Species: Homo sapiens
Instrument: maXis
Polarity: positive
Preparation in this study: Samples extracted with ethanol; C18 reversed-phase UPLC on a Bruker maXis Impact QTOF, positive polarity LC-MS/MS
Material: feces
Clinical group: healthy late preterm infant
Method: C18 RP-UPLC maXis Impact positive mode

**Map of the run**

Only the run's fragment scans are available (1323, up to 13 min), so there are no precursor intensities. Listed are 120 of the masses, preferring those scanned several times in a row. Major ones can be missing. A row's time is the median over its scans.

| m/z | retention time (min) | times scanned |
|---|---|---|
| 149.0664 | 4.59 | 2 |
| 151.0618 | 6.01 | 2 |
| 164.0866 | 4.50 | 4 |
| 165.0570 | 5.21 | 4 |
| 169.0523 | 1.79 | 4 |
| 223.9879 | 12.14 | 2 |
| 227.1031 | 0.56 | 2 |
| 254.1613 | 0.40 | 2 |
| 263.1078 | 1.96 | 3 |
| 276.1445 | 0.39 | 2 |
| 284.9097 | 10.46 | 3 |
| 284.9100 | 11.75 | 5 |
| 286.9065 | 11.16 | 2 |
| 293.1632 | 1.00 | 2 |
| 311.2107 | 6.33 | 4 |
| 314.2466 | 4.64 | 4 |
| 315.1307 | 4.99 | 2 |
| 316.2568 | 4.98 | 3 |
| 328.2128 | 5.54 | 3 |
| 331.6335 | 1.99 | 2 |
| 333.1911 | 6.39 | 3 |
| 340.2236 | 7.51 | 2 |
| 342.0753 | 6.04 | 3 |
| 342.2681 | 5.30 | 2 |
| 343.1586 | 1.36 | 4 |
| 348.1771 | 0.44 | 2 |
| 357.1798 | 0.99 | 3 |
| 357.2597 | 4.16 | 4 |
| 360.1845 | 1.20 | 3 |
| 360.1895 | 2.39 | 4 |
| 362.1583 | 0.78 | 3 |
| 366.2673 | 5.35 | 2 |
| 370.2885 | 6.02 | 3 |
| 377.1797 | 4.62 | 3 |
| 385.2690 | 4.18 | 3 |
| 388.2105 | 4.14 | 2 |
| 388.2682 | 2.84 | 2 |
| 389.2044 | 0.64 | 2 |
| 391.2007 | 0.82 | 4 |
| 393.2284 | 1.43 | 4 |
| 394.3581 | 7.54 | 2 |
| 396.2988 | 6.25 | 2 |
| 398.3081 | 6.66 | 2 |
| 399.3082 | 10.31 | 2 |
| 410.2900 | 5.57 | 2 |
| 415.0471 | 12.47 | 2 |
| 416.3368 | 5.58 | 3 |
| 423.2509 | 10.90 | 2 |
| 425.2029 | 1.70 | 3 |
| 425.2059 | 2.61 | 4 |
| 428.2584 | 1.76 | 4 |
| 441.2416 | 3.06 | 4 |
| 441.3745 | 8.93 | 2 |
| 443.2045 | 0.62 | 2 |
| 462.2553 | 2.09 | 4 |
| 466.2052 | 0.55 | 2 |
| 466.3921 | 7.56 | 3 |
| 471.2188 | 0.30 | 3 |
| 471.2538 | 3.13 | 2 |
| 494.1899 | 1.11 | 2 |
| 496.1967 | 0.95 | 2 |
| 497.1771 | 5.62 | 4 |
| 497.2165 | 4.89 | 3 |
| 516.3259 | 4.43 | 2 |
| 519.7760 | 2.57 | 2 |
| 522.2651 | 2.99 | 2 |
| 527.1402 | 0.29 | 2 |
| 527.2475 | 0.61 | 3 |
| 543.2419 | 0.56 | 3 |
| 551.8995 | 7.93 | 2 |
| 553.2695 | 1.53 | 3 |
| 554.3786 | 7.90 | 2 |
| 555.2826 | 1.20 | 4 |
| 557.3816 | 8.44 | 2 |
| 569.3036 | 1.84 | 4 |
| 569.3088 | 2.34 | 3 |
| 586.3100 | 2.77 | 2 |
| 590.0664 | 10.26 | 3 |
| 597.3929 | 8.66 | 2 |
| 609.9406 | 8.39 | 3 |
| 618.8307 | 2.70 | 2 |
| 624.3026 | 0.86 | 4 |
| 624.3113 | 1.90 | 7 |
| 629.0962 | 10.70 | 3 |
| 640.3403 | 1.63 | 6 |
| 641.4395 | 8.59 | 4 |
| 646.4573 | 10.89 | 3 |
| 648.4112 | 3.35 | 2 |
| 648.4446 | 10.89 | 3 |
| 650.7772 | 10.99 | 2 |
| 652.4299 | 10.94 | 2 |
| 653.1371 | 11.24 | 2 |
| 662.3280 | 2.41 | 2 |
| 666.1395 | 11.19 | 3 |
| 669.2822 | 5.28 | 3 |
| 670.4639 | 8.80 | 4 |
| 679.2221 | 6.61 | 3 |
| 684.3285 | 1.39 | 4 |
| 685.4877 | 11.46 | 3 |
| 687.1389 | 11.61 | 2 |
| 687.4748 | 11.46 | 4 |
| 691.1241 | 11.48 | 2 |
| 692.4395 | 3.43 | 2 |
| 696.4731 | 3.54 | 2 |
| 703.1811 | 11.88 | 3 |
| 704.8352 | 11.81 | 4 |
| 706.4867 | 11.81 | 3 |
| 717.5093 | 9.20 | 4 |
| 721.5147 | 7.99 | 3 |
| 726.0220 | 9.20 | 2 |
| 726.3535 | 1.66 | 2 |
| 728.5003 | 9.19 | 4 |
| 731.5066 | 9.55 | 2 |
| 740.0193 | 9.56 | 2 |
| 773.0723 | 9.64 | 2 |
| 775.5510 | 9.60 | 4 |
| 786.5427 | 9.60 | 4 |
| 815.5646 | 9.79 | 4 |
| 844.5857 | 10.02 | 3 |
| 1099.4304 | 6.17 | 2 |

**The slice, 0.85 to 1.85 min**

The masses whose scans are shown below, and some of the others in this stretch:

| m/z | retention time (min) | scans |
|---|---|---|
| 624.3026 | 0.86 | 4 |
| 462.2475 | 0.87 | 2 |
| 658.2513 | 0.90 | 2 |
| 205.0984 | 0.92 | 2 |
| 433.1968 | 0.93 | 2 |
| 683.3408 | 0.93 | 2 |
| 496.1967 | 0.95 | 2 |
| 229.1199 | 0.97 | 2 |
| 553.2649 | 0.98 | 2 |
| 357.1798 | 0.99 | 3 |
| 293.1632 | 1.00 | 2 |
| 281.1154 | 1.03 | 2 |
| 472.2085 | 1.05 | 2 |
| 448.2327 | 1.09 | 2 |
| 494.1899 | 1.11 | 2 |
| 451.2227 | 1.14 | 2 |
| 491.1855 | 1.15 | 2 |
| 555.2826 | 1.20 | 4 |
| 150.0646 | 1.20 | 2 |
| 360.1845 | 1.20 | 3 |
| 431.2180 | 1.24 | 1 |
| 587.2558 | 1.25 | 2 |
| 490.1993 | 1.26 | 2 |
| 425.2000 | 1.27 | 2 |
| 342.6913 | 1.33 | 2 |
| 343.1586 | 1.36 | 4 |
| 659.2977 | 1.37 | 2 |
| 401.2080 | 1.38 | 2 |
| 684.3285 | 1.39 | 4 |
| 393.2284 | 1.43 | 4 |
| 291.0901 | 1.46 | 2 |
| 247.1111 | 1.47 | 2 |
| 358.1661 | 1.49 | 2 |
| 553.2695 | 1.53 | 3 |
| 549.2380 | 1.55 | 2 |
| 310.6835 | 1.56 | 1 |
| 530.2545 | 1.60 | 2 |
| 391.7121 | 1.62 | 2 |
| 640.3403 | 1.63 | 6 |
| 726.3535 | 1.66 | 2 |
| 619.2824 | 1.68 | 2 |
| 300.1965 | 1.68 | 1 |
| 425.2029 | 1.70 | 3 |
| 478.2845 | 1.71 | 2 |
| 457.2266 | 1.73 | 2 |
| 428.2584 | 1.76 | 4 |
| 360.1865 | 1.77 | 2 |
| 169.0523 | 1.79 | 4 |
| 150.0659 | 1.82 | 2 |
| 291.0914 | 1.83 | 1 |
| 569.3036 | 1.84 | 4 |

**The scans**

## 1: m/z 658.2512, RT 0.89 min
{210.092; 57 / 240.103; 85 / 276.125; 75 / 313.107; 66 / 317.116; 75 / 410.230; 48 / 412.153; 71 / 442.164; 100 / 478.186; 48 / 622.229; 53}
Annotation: Likely formula C28H39N3O15 ([M+H]+, ion C28H40N3O15+).
Annotated peaks: m/z 210.092 C14H12NO+; m/z 240.103 C15H14NO2+; m/z 276.125 C15H18NO4+; m/z 622.229 C28H36N3O13+ loss of 2 H2O

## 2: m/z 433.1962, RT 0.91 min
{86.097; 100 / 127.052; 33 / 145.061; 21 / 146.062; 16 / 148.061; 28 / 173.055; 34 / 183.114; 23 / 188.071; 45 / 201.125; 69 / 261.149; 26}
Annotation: Likely formula C17H28N4O9 ([M+H]+, ion C17H29N4O9+). A better scan would help confirm this.
Structure candidates for C17H28N4O9 [M+H]+, most likely first: CC(C)CC(NC(=O)C(CC(=O)O)NC(=O)CN)C(=O)NC(CCC(=O)O)C(=O)O (in silico) 0.11; not listed 0.89
Annotated peaks: m/z 86.097 C5H12N+; m/z 127.052 C5H7N2O2+; m/z 145.061 C5H9N2O3+; m/z 146.062 C9H8NO+; m/z 148.061 C5H10NO4+; m/z 173.055 C6H9N2O4+; m/z 183.114 C9H15N2O2+; m/z 188.071 C11H10NO2+; m/z 201.125 C9H17N2O3+

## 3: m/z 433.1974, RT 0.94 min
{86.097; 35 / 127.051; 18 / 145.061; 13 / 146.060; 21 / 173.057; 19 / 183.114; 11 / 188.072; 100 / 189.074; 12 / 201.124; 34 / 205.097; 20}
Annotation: Best ion formula, uncertain: C17H29N4O9+. A better scan would help confirm this.
Structure candidates for C17H28N4O9 [M+H]+, most likely first: CC(C)CC(NC(=O)C(CC(=O)O)NC(=O)CN)C(=O)NC(CCC(=O)O)C(=O)O (in silico) 0.10; not listed 0.90
Annotated peaks: m/z 86.097 C5H12N+; m/z 127.051 C5H7N2O2+; m/z 145.061 C5H9N2O3+; m/z 146.060 C9H8NO+; m/z 173.057 C6H9N2O4+; m/z 183.114 C9H15N2O2+; m/z 188.072 C11H10NO2+; m/z 201.124 C9H17N2O3+; m/z 205.097 C11H13N2O2+

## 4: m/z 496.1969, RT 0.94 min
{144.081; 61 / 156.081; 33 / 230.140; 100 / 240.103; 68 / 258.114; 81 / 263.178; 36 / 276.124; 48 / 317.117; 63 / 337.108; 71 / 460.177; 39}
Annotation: Best ion formula, uncertain: C22H30N3O10+.
Annotated peaks: m/z 144.081 C10H10N+; m/z 156.081 C11H10N+; m/z 230.140 C11H20NO4+; m/z 240.103 C15H14NO2+; m/z 258.114 C15H16NO3+; m/z 276.124 C15H18NO4+; m/z 337.108 C20H17O5+; m/z 460.177 C22H26N3O8+ loss of 2 H2O

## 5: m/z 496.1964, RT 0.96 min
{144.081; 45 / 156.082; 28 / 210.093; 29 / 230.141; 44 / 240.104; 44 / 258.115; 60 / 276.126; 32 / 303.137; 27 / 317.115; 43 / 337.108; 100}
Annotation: Best ion formula, uncertain: C22H30N3O10+.
Annotated peaks: m/z 144.081 C10H10N+; m/z 156.082 C11H10N+; m/z 210.093 C14H12NO+; m/z 230.141 C11H20NO4+; m/z 240.104 C15H14NO2+; m/z 258.115 C15H16NO3+; m/z 276.126 C15H18NO4+

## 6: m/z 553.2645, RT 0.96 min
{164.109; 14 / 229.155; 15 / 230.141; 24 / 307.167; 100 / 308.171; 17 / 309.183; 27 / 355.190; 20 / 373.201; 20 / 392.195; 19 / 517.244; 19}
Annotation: Best ion formula, uncertain: C23H41N2O13+.
Annotated peaks: m/z 164.109 C10H14NO+; m/z 229.155 C11H21N2O3+; m/z 230.141 C11H20NO4+; m/z 392.195 C17H30NO9+; m/z 517.244 C23H37N2O11+ loss of 2 H2O

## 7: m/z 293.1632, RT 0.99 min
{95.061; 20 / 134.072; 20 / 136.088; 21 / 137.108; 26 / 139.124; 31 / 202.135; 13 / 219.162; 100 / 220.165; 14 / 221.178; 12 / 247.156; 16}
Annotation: Composition C14H21N4O3+; not identified further. Likely class: Carboxylic acids and derivatives.
Structure candidates for C14H20N4O3 [M+H]+, most likely first: CC(C)CC1NC=CN(C(Cc2cnc[nH]2)C(=O)O)C1=O (in silico) 0.10; not listed 0.90
Annotated peaks: m/z 95.061 C5H7N2+; m/z 134.072 C7H8N3+; m/z 136.088 C7H10N3+; m/z 137.108 C8H13N2+; m/z 139.124 C8H15N2+; m/z 202.135 C12H16N3+ loss of C2H5NO3; m/z 219.162 C12H19N4+ loss of C2H2O3; m/z 221.178 C12H21N4+ loss of C2O3; m/z 247.156 C13H19N4O+ loss of CH2O2

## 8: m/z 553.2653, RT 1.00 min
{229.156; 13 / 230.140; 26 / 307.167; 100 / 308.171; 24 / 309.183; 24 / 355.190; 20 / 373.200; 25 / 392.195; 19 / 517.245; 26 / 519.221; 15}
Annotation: Mass differences fit 2 H2O to 517.245, C6H12O6 to 373.200, C12H20O10 to 229.156.

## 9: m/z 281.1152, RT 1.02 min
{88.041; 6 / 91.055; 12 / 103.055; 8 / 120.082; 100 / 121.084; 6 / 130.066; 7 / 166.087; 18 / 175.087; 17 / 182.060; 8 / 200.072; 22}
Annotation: Level 2: Asp-Phe | C13H16N2O5 | [M+H]+ | NC(CC(=O)O)C(=O)NC(Cc1ccccc1)C(=O)O. Class: Organic acids and derivatives / Carboxylic acids and derivatives.
Annotated peaks: m/z 88.041 C3H6NO2+; m/z 91.055 C7H7+ benzyl/tropylium; m/z 103.055 C8H7+; m/z 120.082 C8H10N+ phenylalanine immonium; m/z 130.066 C9H8N+; m/z 166.087 C9H12NO2+ (piece *NC(Cc1ccccc1)C(=O)O); m/z 175.087 C10H11N2O+; m/z 182.060 C12H8NO+; m/z 200.072 C12H10NO2+

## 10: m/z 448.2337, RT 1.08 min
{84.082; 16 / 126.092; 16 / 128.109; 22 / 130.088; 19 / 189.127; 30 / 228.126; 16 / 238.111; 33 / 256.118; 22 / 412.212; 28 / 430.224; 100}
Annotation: Mass differences fit H2O to 430.224, 2 H2O to 412.212. Small ions: 84.082 C5H10N+. Possible markers: 84.082 (lysine or pipecolate immonium).

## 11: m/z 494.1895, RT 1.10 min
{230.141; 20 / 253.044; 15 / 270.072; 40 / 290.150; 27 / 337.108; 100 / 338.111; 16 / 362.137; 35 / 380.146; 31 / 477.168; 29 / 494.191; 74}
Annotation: Best ion formula, uncertain: C19H29N5NaO9+. Another ion of the same compound would help confirm this.

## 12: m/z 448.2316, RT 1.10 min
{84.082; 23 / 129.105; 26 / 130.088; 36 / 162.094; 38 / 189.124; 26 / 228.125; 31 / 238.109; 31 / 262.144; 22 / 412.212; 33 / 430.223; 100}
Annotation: Mass differences fit H2O to 430.223, 2 H2O to 412.212. Small ions: 84.082 C5H10N+. Possible markers: 84.082 (lysine or pipecolate immonium).

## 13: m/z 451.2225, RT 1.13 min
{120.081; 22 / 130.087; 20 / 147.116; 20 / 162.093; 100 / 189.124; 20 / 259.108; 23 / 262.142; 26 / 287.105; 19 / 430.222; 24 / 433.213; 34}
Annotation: Mass differences fit H2O to 433.213. Candidate ion formulas, none certain: C26H31N2O5+, score 0.53. Top candidate: [M+H]+ of C26H30N2O5. If C26H31N2O5+: peaks explained: 433.213 C26H29N2O4+, 262.142 C15H20NO3+, 259.108 C14H15N2O3+, 189.124 C8H17N2O3+, 162.093 C10H12NO+, 147.116 C11H15+, 130.087 C6H12NO2+, 120.081 C8H10N+.

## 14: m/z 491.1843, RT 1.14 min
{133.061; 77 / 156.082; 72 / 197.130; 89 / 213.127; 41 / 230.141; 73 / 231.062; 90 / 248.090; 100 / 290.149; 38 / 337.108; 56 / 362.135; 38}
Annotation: Not annotated.

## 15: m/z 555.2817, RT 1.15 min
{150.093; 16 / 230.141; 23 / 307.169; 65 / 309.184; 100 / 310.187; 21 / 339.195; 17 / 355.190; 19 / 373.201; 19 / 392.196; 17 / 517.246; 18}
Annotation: Candidate ion formulas, none certain: C29H39N4O7+, score 0.18.

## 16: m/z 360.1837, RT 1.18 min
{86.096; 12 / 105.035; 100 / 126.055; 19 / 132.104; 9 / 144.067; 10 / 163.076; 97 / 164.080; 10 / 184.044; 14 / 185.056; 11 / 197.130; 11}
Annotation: Best ion formula, uncertain: C20H26NO5+. A better scan would help confirm this.
Structure candidates for C20H22O5 [M+NH4]+, most likely first: Di(propylene glycol) dibenzoate, CC(COCC(C)OC(=O)c1ccccc1)OC(=O)c1ccccc1 0.26; 3-(2-benzoyloxypropoxy)propyl benzoate, CC(COCCCOC(=O)c1ccccc1)OC(=O)c1ccccc1 0.06; 2-(2-benzoyloxypropoxy)propyl benzoate, CC(COC(=O)c1ccccc1)OCC(C)OC(=O)c1ccccc1 0.05; not listed 0.63
Annotated peaks: m/z 86.096 C5H12N+; m/z 105.035 C7H5O+; m/z 126.055 C6H8NO2+; m/z 132.104 C6H14NO2+; m/z 144.067 C6H10NO3+; m/z 163.076 C10H11O2+

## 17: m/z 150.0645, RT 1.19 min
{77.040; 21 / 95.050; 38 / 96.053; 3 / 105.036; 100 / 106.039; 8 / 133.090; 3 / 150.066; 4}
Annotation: Best ion formula, uncertain: C7H8N3O+. A better scan would help confirm this. Much of the strong signal is not assigned to this ion.

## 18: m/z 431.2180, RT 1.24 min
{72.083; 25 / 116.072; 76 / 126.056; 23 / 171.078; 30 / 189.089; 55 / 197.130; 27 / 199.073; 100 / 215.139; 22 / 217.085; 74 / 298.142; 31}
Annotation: Likely formula C18H30N4O8 ([M+H]+, ion C18H31N4O8+).
Annotated peaks: m/z 116.072 C5H10NO2+; m/z 126.056 C6H8NO2+; m/z 171.078 C7H11N2O3+; m/z 189.089 C7H13N2O4+; m/z 197.130 C10H17N2O2+; m/z 199.073 C8H11N2O4+; m/z 215.139 C10H19N2O3+; m/z 298.142 C13H20N3O5+

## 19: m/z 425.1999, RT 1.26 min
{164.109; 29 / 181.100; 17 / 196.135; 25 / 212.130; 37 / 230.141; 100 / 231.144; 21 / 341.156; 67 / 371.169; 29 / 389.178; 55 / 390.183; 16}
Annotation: Likely formula C17H32N2O8S ([M+H]+, ion C17H33N2O8S+). Likely class: Carboxylic acids and derivatives. A better scan would help confirm this.
Structure candidates for C17H32N2O8S [M+H]+, most likely first: CSCCC(NC(=O)C(CC(C)C)NCC(=O)C(O)C(O)C(O)CO)C(=O)O (in silico) 0.08; CCC(C)C(NCC(=O)C(O)C(O)C(O)CO)C(=O)NC(CCSC)C(=O)O (in silico) 0.03; not listed 0.89
Annotated peaks: m/z 164.109 C10H14NO+; m/z 196.135 C11H18NO2+; m/z 212.130 C11H18NO3+; m/z 230.141 C11H20NO4+; m/z 341.156 C16H25N2O4S+; m/z 371.169 C17H27N2O5S+ loss of 3 H2O; m/z 389.178 C17H29N2O6S+ loss of 2 H2O

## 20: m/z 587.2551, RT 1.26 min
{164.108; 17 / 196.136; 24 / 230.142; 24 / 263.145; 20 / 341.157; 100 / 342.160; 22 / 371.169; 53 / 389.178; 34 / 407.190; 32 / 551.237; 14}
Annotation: Mass differences fit 2 H2O to 551.237, C6H12O6 to 407.190. Candidate ion formulas, none certain: C29H39N4O7S+, score 0.50; C37H35N2O5+, score 0.13.

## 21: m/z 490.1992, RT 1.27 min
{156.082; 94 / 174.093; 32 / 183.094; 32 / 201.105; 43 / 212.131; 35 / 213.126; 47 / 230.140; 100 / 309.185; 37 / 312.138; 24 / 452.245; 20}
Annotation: Candidate ion formulas, none certain: C24H32N3O6S+, score 0.08.

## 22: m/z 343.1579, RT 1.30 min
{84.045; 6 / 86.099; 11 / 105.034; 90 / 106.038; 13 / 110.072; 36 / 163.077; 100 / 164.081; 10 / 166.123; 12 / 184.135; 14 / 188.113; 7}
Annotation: Likely formula C20H22O5 ([M+H]+, ion C20H23O5+). A better scan would help confirm this.
Structure candidates for C20H22O5 [M+H]+, most likely first: Di(propylene glycol) dibenzoate, CC(COCC(C)OC(=O)c1ccccc1)OC(=O)c1ccccc1 0.22; 2-(2-benzoyloxypropoxy)propyl benzoate, CC(COC(=O)c1ccccc1)OCC(C)OC(=O)c1ccccc1 0.14; 3-(3-benzoyloxypropoxy)propyl benzoate, O=C(OCCCOCCCOC(=O)c1ccccc1)c1ccccc1 0.08; not listed 0.56
Annotated peaks: m/z 105.034 C7H5O+; m/z 163.077 C10H11O2+

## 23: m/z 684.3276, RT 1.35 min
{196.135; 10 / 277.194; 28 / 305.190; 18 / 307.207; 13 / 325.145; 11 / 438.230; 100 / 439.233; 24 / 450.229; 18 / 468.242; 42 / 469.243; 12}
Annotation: Candidate ion formulas, none certain: C33H50NO14+, score 0.50; C44H46NO6+, score 0.18; C39H46N3O8+, score 0.14.

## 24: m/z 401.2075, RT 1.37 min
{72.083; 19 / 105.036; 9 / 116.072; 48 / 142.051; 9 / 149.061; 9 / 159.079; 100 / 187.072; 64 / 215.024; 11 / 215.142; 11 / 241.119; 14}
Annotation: Likely formula C17H28N4O7 ([M+H]+, ion C17H29N4O7+).
Annotated peaks: m/z 105.036 C7H5O+; m/z 116.072 C5H10NO2+; m/z 142.051 C6H8NO3+; m/z 149.061 C9H9O2+; m/z 159.079 C6H11N2O3+; m/z 187.072 C7H11N2O4+; m/z 241.119 C11H17N2O4+

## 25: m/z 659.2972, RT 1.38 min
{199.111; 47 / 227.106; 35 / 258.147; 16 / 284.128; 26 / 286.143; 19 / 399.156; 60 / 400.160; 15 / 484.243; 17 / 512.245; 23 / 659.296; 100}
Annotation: Candidate ion formulas, none certain: C37H43N2O9+, score 0.15.

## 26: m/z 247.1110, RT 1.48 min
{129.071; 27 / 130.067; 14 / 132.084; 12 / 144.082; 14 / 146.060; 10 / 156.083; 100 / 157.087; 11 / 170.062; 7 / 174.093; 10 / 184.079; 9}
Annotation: Likely formula C13H14N2O3 ([M+H]+, ion C13H15N2O3+).
Structure candidates for C13H14N2O3 [M+H]+, most likely first: O=C(O)C1Cc2c([nH]c3ccccc23)C(CO)N1 0.38; 3-(2-acetyl-1H-indol-3-yl)-2-aminopropanoic acid, CC(=O)c1[nH]c2ccccc2c1CC(N)C(=O)O 0.04; 3-(3-acetylindol-3-yl)-2-aminopropanoic acid, CC(=O)C1(CC(N)C(=O)O)C=Nc2ccccc21 0.03; not listed 0.55
Annotated peaks: m/z 129.071 C10H9+; m/z 130.067 C9H8N+; m/z 144.082 C10H10N+; m/z 146.060 C9H8NO+; m/z 156.083 C11H10N+ loss of C2H5NO3; m/z 170.062 C11H8NO+ loss of C2H7NO2; m/z 174.093 C11H12NO+ loss of C2H3NO2; m/z 184.079 C12H10NO+ loss of CH5NO2

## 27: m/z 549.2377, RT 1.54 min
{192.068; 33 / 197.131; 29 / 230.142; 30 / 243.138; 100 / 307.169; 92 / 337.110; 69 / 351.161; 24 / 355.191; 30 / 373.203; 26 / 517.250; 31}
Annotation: Mass differences fit C6H8O6 to 373.203.

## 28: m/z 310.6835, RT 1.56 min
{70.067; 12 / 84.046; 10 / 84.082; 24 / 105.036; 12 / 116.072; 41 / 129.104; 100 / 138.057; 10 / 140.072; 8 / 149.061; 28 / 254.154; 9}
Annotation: Small ions: 84.082 C5H10N+, 84.046 C4H6NO+, 70.067 C4H8N+. Possible markers: 84.082 (lysine or pipecolate immonium).

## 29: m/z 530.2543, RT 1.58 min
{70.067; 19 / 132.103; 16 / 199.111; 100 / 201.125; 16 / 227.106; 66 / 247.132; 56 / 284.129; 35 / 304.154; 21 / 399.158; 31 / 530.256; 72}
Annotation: Small ions: 70.067 C4H8N+. Possible markers: 70.067 (proline immonium). Candidate ion formulas, none certain: C24H40N3O8S+, score 0.13.

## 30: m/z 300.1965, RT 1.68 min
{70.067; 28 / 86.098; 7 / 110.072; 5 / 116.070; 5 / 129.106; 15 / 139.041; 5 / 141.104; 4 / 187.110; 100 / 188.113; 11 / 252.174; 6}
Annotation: Likely formula C14H25N3O4 ([M+H]+, ion C14H26N3O4+).
Annotated peaks: m/z 70.067 C4H8N+; m/z 86.098 C5H12N+; m/z 110.072 C5H8N3+; m/z 116.070 C5H10NO2+; m/z 139.041 C7H7O3+; m/z 187.110 C8H15N2O3+; m/z 252.174 C13H22N3O2+ loss of CH4O2

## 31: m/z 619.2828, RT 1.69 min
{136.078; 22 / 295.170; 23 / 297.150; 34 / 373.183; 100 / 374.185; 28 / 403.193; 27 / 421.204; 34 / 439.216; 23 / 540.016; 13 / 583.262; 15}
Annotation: Mass differences fit 2 H2O to 583.262, C6H12O6 to 439.216. Candidate ion formulas, none certain: C38H39N2O6+, score 0.13.

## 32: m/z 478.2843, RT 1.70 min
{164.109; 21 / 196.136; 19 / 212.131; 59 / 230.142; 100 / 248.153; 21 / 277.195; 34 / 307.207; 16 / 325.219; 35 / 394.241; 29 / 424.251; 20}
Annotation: Mass differences fit 3 H2O to 424.251. Candidate ion formulas, none certain: C23H46NO5P2+, score 0.18.

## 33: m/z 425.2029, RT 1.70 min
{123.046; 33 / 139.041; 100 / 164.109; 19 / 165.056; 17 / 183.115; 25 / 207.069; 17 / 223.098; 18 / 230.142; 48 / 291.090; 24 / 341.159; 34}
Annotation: Unknown.

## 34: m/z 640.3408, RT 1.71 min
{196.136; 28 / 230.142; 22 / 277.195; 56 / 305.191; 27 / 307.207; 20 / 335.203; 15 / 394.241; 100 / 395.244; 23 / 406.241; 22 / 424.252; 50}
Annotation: Candidate ion formulas, none certain: C35H50N3O6S+, score 0.10.

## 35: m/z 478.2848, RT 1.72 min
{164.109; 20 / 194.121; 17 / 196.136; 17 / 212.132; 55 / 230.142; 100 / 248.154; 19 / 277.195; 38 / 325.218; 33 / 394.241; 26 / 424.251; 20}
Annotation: Mass differences fit 3 H2O to 424.251.

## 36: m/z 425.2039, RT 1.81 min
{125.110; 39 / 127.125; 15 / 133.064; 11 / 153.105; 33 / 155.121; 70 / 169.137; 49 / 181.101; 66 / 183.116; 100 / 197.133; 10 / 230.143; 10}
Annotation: Small ions: 127.125 C7H15N2+.

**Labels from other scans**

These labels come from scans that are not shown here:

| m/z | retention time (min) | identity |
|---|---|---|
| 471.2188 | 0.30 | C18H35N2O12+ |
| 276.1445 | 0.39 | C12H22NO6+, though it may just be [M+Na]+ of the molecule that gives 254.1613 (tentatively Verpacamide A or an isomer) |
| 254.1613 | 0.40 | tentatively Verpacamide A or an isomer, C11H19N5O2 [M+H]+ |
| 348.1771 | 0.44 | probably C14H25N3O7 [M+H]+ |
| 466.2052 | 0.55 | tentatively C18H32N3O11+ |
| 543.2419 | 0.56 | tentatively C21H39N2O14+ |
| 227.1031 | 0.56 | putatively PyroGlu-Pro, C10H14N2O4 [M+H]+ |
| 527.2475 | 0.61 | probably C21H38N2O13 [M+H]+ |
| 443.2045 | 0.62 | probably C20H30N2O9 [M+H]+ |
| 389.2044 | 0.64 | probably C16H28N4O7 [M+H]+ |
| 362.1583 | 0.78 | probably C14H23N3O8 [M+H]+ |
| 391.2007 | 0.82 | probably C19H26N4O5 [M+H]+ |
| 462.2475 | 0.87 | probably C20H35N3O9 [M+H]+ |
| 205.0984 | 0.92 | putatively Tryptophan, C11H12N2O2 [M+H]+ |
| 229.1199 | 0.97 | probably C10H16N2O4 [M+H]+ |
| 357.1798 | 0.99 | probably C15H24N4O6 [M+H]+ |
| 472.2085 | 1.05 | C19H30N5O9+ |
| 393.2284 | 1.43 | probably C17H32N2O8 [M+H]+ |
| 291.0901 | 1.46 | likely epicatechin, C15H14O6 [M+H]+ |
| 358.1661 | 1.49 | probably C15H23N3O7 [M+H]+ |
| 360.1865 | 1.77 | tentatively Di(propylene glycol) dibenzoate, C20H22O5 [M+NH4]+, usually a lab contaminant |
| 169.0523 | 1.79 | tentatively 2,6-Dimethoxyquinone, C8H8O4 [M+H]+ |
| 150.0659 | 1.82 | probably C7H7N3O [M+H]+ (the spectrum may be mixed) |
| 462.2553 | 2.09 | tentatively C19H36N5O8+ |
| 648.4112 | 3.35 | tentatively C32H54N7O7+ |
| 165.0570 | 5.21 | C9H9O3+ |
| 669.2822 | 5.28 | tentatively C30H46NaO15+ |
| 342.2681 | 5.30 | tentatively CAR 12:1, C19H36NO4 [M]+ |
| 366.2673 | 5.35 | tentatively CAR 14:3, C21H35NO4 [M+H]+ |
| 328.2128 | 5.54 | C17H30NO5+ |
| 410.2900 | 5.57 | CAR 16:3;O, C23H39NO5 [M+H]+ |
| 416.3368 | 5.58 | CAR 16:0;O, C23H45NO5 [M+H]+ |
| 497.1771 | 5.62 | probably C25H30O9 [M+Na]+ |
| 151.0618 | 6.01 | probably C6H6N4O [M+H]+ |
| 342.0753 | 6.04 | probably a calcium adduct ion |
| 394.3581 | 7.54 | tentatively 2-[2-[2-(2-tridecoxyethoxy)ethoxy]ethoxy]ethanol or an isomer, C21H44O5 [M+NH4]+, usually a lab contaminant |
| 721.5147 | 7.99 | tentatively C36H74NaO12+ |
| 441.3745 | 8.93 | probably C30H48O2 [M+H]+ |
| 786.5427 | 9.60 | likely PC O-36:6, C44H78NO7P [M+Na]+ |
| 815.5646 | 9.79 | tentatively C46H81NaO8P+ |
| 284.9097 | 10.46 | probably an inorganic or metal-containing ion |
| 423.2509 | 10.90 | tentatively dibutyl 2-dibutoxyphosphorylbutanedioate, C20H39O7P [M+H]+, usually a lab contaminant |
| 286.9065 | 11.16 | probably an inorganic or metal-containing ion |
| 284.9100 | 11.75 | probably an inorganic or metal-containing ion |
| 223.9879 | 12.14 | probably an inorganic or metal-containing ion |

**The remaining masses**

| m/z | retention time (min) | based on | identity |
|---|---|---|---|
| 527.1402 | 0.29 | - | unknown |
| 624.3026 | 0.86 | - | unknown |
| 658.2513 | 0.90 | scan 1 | probably C28H39N3O15 [M+H]+ |
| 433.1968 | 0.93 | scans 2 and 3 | probably C17H28N4O9 [M+H]+ |
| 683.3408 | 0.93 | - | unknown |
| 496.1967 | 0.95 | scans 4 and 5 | tentatively C22H30N3O10+ |
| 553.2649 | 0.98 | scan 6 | tentatively C23H41N2O13+ |
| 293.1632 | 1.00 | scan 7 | C14H21N4O3+ |
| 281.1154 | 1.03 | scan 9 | putatively Asp-Phe, C13H16N2O5 [M+H]+ |
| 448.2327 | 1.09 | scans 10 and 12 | unknown |
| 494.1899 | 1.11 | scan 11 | tentatively C19H29N5NaO9+ |
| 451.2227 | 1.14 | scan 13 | unknown |
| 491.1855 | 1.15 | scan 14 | unknown |
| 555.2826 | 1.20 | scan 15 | unknown |
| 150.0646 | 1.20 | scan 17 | tentatively C7H8N3O+ (the spectrum may be mixed) |
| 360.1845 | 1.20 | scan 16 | tentatively C20H26NO5+ |
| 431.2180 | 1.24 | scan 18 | probably C18H30N4O8 [M+H]+ |
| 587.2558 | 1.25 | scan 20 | unknown |
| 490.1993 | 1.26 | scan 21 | unknown |
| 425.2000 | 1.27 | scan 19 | probably C17H32N2O8S [M+H]+ |
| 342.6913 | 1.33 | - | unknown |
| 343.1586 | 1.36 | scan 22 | probably C20H22O5 [M+H]+ |
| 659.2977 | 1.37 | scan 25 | unknown |
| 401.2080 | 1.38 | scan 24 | probably C17H28N4O7 [M+H]+ |
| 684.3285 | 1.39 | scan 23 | unknown |
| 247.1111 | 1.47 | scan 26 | probably C13H14N2O3 [M+H]+ |
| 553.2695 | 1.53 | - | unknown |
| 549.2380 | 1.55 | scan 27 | unknown |
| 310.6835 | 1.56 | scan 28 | unknown |
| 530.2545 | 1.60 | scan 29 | unknown |
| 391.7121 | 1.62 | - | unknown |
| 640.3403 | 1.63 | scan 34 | unknown |
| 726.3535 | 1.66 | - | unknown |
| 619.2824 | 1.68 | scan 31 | unknown |
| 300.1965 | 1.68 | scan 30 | probably C14H25N3O4 [M+H]+ |
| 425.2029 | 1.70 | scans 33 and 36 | unknown |
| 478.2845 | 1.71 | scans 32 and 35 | unknown |
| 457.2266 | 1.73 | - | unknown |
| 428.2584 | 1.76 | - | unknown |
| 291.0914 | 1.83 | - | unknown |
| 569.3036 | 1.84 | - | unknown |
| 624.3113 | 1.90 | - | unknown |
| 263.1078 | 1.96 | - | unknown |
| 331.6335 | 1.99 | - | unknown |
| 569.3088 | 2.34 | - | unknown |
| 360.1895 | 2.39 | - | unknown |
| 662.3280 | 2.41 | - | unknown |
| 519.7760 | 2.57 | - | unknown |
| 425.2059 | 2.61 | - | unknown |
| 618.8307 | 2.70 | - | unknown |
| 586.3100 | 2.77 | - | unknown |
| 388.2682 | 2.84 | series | probably a PEG-type polymer or detergent, in a series 44.026 Da apart in neutral mass |
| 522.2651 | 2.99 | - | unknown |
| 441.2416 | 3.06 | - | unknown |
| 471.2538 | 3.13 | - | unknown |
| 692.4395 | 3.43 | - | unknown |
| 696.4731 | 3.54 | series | probably a PEG-type polymer or detergent, in a series 44.026 Da apart in neutral mass |
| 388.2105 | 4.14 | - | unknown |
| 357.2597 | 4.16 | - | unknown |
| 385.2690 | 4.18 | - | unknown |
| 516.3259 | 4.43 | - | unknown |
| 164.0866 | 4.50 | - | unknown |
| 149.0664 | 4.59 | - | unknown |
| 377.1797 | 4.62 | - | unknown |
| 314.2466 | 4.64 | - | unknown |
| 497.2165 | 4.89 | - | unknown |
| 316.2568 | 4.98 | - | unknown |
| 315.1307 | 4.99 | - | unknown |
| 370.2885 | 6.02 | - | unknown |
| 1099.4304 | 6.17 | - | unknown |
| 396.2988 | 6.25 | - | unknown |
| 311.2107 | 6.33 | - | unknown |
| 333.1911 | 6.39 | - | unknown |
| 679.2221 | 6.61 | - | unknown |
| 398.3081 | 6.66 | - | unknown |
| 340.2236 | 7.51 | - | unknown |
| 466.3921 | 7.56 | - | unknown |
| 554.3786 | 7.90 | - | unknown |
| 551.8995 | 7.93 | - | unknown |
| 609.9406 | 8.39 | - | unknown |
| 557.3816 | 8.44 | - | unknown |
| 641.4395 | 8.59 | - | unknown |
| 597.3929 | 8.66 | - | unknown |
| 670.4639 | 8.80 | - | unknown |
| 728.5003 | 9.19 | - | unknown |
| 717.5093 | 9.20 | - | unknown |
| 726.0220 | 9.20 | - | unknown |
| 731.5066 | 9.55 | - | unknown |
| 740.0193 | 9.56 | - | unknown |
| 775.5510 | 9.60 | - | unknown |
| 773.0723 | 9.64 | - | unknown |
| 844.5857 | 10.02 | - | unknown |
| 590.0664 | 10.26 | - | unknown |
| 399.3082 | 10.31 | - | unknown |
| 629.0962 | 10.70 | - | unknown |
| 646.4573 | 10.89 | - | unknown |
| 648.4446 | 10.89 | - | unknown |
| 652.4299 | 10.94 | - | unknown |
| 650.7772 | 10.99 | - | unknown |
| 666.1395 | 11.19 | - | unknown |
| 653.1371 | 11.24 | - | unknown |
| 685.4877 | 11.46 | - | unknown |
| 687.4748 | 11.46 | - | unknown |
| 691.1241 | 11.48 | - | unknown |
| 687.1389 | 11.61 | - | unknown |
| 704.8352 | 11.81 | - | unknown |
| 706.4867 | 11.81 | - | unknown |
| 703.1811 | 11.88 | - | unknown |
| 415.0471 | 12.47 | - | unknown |